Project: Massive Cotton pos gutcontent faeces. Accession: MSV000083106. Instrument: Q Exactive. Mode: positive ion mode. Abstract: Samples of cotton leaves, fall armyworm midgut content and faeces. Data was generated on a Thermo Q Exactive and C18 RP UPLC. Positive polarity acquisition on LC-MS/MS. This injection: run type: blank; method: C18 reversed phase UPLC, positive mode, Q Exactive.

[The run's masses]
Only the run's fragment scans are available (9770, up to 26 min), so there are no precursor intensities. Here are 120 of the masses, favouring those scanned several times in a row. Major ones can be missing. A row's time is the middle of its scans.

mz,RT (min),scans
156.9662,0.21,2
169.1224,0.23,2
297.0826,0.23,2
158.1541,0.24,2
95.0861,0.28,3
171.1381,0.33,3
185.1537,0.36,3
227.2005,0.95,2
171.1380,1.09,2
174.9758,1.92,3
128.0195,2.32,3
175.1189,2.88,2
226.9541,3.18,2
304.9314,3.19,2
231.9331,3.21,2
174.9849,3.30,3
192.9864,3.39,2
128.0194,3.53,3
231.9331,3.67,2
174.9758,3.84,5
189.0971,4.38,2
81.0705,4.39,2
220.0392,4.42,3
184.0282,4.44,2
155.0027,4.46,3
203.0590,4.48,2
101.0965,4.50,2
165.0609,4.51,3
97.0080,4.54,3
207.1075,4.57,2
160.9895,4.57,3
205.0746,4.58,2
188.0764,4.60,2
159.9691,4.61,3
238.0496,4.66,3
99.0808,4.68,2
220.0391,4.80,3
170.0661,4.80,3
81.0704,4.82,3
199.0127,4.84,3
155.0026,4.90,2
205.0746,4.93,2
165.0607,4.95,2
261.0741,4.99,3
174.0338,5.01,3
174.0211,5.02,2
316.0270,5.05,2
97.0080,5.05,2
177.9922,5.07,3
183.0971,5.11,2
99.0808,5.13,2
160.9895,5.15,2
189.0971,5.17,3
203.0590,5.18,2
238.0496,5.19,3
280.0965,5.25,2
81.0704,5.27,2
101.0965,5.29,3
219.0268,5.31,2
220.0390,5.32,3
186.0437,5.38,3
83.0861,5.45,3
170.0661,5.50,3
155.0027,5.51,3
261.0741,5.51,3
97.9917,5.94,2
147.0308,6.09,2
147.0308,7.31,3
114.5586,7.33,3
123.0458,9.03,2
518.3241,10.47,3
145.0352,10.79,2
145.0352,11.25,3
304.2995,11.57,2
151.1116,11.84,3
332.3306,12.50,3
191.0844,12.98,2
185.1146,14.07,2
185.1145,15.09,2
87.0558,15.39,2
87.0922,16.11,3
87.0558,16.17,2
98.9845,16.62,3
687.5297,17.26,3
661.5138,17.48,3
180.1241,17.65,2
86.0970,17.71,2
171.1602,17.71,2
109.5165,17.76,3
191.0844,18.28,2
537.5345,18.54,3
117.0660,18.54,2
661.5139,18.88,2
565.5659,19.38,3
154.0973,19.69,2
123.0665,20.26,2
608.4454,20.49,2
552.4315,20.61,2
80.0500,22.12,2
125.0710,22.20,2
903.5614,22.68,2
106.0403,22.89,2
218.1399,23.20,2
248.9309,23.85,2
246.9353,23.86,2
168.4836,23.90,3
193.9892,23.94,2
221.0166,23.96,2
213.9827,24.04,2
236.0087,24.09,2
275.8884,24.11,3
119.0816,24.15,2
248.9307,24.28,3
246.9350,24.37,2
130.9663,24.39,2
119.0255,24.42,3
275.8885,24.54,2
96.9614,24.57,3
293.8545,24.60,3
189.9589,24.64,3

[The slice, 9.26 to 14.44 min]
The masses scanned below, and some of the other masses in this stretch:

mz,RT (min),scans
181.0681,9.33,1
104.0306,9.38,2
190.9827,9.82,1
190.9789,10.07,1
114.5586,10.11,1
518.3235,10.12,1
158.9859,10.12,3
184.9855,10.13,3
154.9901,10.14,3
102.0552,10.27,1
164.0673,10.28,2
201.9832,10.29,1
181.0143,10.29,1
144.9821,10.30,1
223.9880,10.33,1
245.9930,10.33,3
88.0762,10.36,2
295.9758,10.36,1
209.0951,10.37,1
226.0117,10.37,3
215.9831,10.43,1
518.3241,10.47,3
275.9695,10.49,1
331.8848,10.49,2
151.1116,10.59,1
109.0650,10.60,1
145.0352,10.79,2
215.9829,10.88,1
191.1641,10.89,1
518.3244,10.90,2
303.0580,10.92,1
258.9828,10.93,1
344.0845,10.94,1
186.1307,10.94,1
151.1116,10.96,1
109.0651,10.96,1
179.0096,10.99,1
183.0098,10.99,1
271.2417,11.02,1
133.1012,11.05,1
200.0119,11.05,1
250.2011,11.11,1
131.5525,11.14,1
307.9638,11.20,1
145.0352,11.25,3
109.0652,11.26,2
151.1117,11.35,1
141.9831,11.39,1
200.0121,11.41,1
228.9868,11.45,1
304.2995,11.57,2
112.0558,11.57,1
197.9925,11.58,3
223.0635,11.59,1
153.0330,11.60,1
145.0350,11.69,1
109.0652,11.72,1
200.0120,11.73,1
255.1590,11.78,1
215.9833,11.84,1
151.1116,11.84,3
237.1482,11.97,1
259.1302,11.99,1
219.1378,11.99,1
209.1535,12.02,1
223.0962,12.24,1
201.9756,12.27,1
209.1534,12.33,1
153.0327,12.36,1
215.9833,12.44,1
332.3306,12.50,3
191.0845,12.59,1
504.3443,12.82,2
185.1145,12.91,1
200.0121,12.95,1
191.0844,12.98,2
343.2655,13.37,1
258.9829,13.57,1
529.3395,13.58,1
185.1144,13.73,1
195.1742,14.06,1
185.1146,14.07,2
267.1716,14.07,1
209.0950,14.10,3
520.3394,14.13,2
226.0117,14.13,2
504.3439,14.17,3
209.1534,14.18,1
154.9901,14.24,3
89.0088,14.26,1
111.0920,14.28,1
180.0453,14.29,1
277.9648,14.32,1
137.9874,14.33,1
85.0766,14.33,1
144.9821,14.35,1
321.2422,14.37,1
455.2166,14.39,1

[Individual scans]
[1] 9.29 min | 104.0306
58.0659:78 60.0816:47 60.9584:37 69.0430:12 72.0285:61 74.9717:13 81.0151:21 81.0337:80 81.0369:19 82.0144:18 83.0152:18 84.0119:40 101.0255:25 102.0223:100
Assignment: Unknown.

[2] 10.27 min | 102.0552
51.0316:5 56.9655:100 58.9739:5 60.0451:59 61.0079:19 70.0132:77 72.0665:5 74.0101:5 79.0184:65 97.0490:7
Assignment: Ion formula probably C4H8NO2+. Some main peaks are unassigned, so the spectrum may be mixed.

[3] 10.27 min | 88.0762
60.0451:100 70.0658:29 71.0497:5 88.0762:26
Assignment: Likely formula C4H9NO ([M+H]+, ion C4H10NO+). (p = 0.90).
Possible structures for C4H9NO [M+H]+ (probability): N-ethylacetamide, CCNC(C)=O: 43% | 3-methylazetidin-2-ol, CC1CNC1O: 6% | 1-methylazetidin-2-ol, CN1CCC1O: 6% | 2-methylazetidin-2-ol, CC1(O)CCN1: 4% | other: 41%
Peak formulas, by exact mass: 60.0451 = C2H6NO+ (loss of C2H4) | 70.0658 = C4H8N+ (loss of H2O) | 71.0497 = C4H7O+ (loss of NH3) | 88.0762 = C4H10NO+ (precursor)

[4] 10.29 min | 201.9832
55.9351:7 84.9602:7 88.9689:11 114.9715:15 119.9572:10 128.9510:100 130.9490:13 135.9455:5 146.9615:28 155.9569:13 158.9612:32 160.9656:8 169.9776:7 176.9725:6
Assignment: Reads as inorganic or metal-containing ion. (p = 0.80)

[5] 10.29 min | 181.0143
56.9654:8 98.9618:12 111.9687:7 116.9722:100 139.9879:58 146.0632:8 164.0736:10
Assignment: Reads as inorganic or metal-containing ion. (p = 0.80)

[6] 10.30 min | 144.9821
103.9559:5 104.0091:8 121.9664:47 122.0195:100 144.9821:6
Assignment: Reads as inorganic or metal-containing ion. This scan alone may not settle the call. (p = 0.78)

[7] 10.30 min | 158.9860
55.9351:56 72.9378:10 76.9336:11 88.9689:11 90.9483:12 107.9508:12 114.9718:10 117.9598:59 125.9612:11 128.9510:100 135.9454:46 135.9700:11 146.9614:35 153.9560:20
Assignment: Reads as inorganic or metal-containing ion. (p = 0.80)

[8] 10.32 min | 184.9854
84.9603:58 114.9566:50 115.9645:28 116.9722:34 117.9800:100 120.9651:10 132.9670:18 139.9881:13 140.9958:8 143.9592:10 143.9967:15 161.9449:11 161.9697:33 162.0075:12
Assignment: Reads as inorganic or metal-containing ion. (p = 0.80)

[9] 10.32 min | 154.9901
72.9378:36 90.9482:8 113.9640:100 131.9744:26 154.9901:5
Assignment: Reads as inorganic or metal-containing ion. (p = 0.80)

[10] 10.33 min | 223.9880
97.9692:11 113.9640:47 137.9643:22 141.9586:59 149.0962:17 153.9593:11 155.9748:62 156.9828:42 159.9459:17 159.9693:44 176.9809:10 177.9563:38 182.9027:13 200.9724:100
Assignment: Reads as inorganic or metal-containing ion. (p = 0.80)

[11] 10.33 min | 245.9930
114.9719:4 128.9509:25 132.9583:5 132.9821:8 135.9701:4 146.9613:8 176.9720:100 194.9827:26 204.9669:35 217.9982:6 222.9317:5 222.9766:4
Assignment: Reads as inorganic or metal-containing ion. (p = 0.80)

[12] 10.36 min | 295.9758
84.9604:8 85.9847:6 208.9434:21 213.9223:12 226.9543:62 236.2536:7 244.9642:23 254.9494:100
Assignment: Reads as inorganic or metal-containing ion. (p = 0.80)

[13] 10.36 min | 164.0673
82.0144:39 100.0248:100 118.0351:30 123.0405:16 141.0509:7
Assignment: Probably not a sample metabolite as such: magnesium adduct ion, MgC6H10N3O+. (p = 0.56)

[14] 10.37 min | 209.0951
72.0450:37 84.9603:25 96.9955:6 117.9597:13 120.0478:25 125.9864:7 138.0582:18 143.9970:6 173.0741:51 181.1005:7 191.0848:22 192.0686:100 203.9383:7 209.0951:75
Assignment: Ion formula probably C7H17N2O3S+. This spectrum alone may not be enough to confirm it. (p = 0.84).
Peak formulas, by exact mass: 72.0450 = C3H6NO+ | 96.9955 = CH5O3S+ | 120.0478 = C4H10NOS+ (loss of C3H7NO2) | 138.0582 = C4H12NO2S+ (loss of C3H5NO) | 173.0741 = C7H13N2OS+ (loss of 2 H2O) | 181.1005 = C6H17N2O2S+ (loss of CO) | 191.0848 = C7H15N2O2S+ (loss of H2O) | 192.0686 = C7H14NO3S+ (loss of NH3) | 209.0951 = C7H17N2O3S+ (precursor)

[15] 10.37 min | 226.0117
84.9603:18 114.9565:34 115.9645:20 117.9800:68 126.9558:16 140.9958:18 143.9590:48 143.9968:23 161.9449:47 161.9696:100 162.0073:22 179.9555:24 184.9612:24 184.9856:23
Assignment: Reads as inorganic or metal-containing ion. (p = 0.80)

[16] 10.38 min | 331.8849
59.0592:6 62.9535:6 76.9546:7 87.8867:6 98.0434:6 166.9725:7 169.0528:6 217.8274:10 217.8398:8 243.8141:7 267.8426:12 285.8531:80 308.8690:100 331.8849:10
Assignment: Reads as inorganic or metal-containing ion. (p = 0.80)

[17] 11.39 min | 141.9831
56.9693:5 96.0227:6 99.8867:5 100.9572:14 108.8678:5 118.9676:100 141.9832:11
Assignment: Reads as inorganic or metal-containing ion. (p = 0.65)

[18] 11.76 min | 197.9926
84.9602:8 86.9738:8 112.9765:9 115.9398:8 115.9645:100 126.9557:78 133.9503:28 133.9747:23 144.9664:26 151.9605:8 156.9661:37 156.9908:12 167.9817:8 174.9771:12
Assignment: Reads as inorganic or metal-containing ion. (p = 0.80)

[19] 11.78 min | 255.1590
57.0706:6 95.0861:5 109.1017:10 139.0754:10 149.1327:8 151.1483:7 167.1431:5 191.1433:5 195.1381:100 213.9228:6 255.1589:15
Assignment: Composition C14H23O4+; not identified further. (p = 0.99).
Peak formulas, by exact mass: 57.0706 = C4H9+ | 95.0861 = C7H11+ | 109.1017 = C8H13+ | 139.0754 = C8H11O2+ | 149.1327 = C11H17+ | 151.1483 = C11H19+ | 167.1431 = C11H19O+ (loss of C3H4O3) | 191.1433 = C13H19O+ (loss of CH2O2 + H2O) | 195.1381 = C12H19O2+ (loss of C2H4O2) | 255.1589 = C14H23O4+ (precursor)

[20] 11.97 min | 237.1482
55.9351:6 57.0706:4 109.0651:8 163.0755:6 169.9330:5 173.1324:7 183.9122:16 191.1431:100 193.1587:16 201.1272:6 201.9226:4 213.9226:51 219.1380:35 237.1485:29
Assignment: Likely formula C14H20O3 ([M+H]+, ion C14H21O3+). (p = 0.91).
Peak formulas, by exact mass: 57.0706 = C4H9+ | 109.0651 = C7H9O+ | 163.0755 = C10H11O2+ (loss of C4H10O) | 173.1324 = C13H17+ (loss of CH2O2 + H2O) | 191.1431 = C13H19O+ (loss of CH2O2) | 193.1587 = C13H21O+ (loss of CO2) | 201.1272 = C14H17O+ (loss of 2 H2O) | 219.1380 = C14H19O2+ (loss of H2O) | 237.1485 = C14H21O3+ (precursor)

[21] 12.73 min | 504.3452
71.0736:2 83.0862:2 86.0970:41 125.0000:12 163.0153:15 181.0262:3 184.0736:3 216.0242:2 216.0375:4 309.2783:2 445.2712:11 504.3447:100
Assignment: Ion formula probably C26H51NO6P+. (p = 0.84). Class: Glycerophospholipids.
Peak formulas, by exact mass: 83.0862 = C6H11+ | 86.0970 = C5H12N+ | 125.0000 = C2H6O4P+ | 163.0153 = C5H8O4P+ | 181.0262 = C5H10O5P+ | 184.0736 = C5H15NO4P+ | 309.2783 = C20H37O2+ | 445.2712 = C23H42O6P+ (loss of C3H9N) | 504.3447 = C26H51NO6P+ (precursor)

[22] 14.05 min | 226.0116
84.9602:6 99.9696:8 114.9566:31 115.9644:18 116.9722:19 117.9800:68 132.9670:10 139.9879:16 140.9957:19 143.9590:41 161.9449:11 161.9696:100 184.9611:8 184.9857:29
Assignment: Reads as inorganic or metal-containing ion. (p = 0.80)

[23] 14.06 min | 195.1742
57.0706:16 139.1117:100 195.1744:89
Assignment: Likely formula C13H22O ([M+H]+, ion C13H23O+). (p = 0.87).
Peak formulas, by exact mass: 57.0706 = C4H9+ | 139.1117 = C9H15O+ (loss of C4H8) | 195.1744 = C13H23O+ (precursor)

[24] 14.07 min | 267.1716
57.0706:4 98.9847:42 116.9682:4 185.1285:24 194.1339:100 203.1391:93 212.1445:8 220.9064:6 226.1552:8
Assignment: Ion formula probably C12H28O4P+. Another ion of the same compound would help confirm this.

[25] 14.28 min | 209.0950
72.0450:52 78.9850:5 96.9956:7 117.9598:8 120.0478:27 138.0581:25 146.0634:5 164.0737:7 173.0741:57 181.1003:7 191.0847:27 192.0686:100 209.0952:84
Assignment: Ion formula probably C7H17N2O3S+. This spectrum alone may not be enough to confirm it. (p = 0.84).
Peak formulas, by exact mass: 72.0450 = C3H6NO+ | 78.9850 = CH3O2S+ | 96.9956 = CH5O3S+ | 120.0478 = C4H10NOS+ (loss of C3H7NO2) | 138.0581 = C4H12NO2S+ (loss of C3H5NO) | 146.0634 = C6H12NOS+ (loss of CH5NO2) | 164.0737 = C6H14NO2S+ (loss of CH3NO) | 173.0741 = C7H13N2OS+ (loss of 2 H2O) | 181.1003 = C6H17N2O2S+ (loss of CO) | 191.0847 = C7H15N2O2S+ (loss of H2O) | 192.0686 = C7H14NO3S+ (loss of NH3) | 209.0952 = C7H17N2O3S+ (precursor)

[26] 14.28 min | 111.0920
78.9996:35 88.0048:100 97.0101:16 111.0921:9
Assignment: Ion formula probably C6H11N2+. This spectrum alone may not be enough to confirm it. Some main peaks are unassigned, so the spectrum may be mixed.

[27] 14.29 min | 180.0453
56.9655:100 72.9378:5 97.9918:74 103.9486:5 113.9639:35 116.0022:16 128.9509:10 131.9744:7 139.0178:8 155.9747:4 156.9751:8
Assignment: Probably not a sample metabolite as such: calcium adduct ion, CaC6H10N3O+. (p = 0.94)

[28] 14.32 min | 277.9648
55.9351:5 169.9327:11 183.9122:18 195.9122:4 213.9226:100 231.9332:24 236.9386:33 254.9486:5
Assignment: Reads as inorganic or metal-containing ion. (p = 0.80)

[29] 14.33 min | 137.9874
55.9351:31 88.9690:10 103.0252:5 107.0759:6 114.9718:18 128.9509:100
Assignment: Reads as inorganic or metal-containing ion. (p = 0.80)

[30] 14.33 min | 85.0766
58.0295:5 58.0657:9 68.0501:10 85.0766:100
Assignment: Likely formula C4H8N2 ([M+H]+, ion C4H9N2+). (p = 0.81).
Peak formulas, by exact mass: 58.0657 = C3H8N+ (loss of HCN) | 68.0501 = C4H6N+ (loss of NH3) | 85.0766 = C4H9N2+ (precursor)

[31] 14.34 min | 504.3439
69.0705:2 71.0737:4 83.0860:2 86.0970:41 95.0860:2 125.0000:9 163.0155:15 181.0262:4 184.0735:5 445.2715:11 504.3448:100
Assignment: Ion formula probably C26H51NO6P+. (p = 0.84). Class: Glycerophospholipids.
Peak formulas, by exact mass: 69.0705 = C5H9+ | 83.0860 = C6H11+ | 86.0970 = C5H12N+ | 95.0860 = C7H11+ | 125.0000 = C2H6O4P+ | 163.0155 = C5H8O4P+ | 181.0262 = C5H10O5P+ | 184.0735 = C5H15NO4P+ | 445.2715 = C23H42O6P+ (loss of C3H9N) | 504.3448 = C26H51NO6P+ (precursor)

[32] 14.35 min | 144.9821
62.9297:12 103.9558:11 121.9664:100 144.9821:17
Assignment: Reads as inorganic or metal-containing ion. (p = 0.80)

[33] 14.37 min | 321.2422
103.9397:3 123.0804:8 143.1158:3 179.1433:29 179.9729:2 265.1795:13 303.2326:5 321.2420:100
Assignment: Composition C20H33O3+; not identified further. (p = 1.00).
Peak formulas, by exact mass: 123.0804 = C8H11O+ | 179.1433 = C12H19O+ | 265.1795 = C16H25O3+ (loss of C4H8) | 303.2326 = C20H31O2+ (loss of H2O) | 321.2420 = C20H33O3+ (precursor)

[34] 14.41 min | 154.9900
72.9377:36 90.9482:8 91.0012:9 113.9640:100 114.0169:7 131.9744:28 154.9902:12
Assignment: Reads as inorganic or metal-containing ion. (p = 0.80)

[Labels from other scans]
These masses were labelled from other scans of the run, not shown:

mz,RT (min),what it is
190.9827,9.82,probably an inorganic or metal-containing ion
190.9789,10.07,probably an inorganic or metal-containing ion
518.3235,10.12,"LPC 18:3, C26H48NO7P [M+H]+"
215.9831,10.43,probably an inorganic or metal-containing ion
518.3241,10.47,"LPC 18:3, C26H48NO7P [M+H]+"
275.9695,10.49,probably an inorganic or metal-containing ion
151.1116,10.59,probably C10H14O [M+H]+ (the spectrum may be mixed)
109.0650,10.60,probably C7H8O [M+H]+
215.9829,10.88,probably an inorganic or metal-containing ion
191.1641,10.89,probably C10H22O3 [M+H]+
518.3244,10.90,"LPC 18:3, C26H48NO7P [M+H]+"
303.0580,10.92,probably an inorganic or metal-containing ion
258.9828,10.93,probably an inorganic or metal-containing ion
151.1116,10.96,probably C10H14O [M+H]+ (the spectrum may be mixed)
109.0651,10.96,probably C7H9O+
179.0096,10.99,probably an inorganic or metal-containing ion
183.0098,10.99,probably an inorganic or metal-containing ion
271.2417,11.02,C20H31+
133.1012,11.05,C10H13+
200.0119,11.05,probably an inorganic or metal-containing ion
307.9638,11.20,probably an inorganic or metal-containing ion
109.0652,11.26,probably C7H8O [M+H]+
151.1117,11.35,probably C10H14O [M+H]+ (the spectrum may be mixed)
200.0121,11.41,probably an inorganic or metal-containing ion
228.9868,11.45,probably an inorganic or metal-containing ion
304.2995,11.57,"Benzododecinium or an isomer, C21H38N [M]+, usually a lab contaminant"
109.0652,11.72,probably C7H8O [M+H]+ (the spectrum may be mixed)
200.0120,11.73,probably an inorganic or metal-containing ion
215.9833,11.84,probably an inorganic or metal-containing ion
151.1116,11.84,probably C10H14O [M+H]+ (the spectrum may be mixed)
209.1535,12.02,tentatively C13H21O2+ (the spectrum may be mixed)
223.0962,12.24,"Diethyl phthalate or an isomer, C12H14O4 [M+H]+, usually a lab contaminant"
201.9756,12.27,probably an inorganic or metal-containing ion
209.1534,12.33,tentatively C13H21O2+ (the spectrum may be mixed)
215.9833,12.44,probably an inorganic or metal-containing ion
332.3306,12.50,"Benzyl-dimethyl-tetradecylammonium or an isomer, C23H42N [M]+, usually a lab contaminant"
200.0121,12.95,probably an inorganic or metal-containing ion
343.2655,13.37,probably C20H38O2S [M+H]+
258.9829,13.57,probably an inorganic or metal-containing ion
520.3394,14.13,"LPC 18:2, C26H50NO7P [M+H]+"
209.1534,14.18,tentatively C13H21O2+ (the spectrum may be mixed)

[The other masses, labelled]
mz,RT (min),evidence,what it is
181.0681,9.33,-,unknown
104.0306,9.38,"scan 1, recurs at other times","unknown (perhaps background, or a peak's tail)"
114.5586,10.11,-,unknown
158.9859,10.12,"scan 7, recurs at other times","probably an inorganic or metal-containing ion (perhaps background, or a peak's tail)"
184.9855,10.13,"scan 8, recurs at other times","probably an inorganic or metal-containing ion (perhaps background, or a peak's tail)"
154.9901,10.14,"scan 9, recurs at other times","probably an inorganic or metal-containing ion (perhaps background, or a peak's tail)"
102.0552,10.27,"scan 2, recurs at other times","tentatively C4H8NO2+ (the spectrum may be mixed) (perhaps background, or a peak's tail)"
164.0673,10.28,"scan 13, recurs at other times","probably a magnesium adduct ion (perhaps background, or a peak's tail)"
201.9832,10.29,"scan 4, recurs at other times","probably an inorganic or metal-containing ion (perhaps background, or a peak's tail)"
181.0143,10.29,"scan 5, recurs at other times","probably an inorganic or metal-containing ion (perhaps background, or a peak's tail)"
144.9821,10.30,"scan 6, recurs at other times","probably an inorganic or metal-containing ion (perhaps background, or a peak's tail)"
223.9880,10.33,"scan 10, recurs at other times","probably an inorganic or metal-containing ion (perhaps background, or a peak's tail)"
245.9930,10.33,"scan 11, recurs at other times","probably an inorganic or metal-containing ion (perhaps background, or a peak's tail)"
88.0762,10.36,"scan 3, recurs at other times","probably C4H9NO [M+H]+ (perhaps background, or a peak's tail)"
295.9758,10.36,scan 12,probably an inorganic or metal-containing ion
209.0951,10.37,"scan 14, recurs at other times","tentatively C7H17N2O3S+ (perhaps background, or a peak's tail)"
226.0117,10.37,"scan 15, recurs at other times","probably an inorganic or metal-containing ion (perhaps background, or a peak's tail)"
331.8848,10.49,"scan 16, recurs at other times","probably an inorganic or metal-containing ion (perhaps background, or a peak's tail)"
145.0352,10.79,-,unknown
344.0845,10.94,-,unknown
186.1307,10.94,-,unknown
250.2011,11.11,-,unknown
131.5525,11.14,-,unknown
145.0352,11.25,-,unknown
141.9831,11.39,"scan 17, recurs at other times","probably an inorganic or metal-containing ion (perhaps background, or a peak's tail)"
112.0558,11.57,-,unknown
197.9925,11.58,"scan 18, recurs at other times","probably an inorganic or metal-containing ion (perhaps background, or a peak's tail)"
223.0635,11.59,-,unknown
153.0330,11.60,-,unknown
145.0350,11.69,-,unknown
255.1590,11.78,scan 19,C14H23O4+
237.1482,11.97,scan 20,probably C14H20O3 [M+H]+
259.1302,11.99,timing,probably [M+Na]+ of the molecule that gives 237.1482 (C14H20O3)
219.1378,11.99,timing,probably [M+H-H2O]+ of the molecule that gives 237.1482 (C14H20O3)
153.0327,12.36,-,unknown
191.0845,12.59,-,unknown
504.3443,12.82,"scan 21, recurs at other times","tentatively C26H51NO6P+ (perhaps background, or a peak's tail)"
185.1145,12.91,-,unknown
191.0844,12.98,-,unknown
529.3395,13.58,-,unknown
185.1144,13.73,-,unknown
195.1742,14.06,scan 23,probably C13H22O [M+H]+
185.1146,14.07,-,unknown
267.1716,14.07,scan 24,tentatively C12H28O4P+
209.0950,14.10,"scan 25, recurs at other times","tentatively C7H17N2O3S+ (perhaps background, or a peak's tail)"
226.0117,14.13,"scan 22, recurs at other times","probably an inorganic or metal-containing ion (perhaps background, or a peak's tail)"
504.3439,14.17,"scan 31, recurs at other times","tentatively C26H51NO6P+ (perhaps background, or a peak's tail)"
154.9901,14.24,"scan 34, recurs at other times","probably an inorganic or metal-containing ion (perhaps background, or a peak's tail)"
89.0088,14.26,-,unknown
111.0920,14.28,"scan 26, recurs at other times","tentatively C6H11N2+ (the spectrum may be mixed) (perhaps background, or a peak's tail)"
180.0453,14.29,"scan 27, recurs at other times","probably a calcium adduct ion (perhaps background, or a peak's tail)"
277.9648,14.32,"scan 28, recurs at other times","probably an inorganic or metal-containing ion (perhaps background, or a peak's tail)"
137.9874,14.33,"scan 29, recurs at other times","probably an inorganic or metal-containing ion (perhaps background, or a peak's tail)"
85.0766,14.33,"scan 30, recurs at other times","probably C4H8N2 [M+H]+ (perhaps background, or a peak's tail)"
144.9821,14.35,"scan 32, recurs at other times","probably an inorganic or metal-containing ion (perhaps background, or a peak's tail)"
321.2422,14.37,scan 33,C20H33O3+
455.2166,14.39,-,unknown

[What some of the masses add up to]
- At 11.97 min, 3 masses probably come from one molecule, C14H20O3: 237.1482 [M+H]+, 259.1302 [M+Na]+ and 219.1378 [M+H-H2O]+.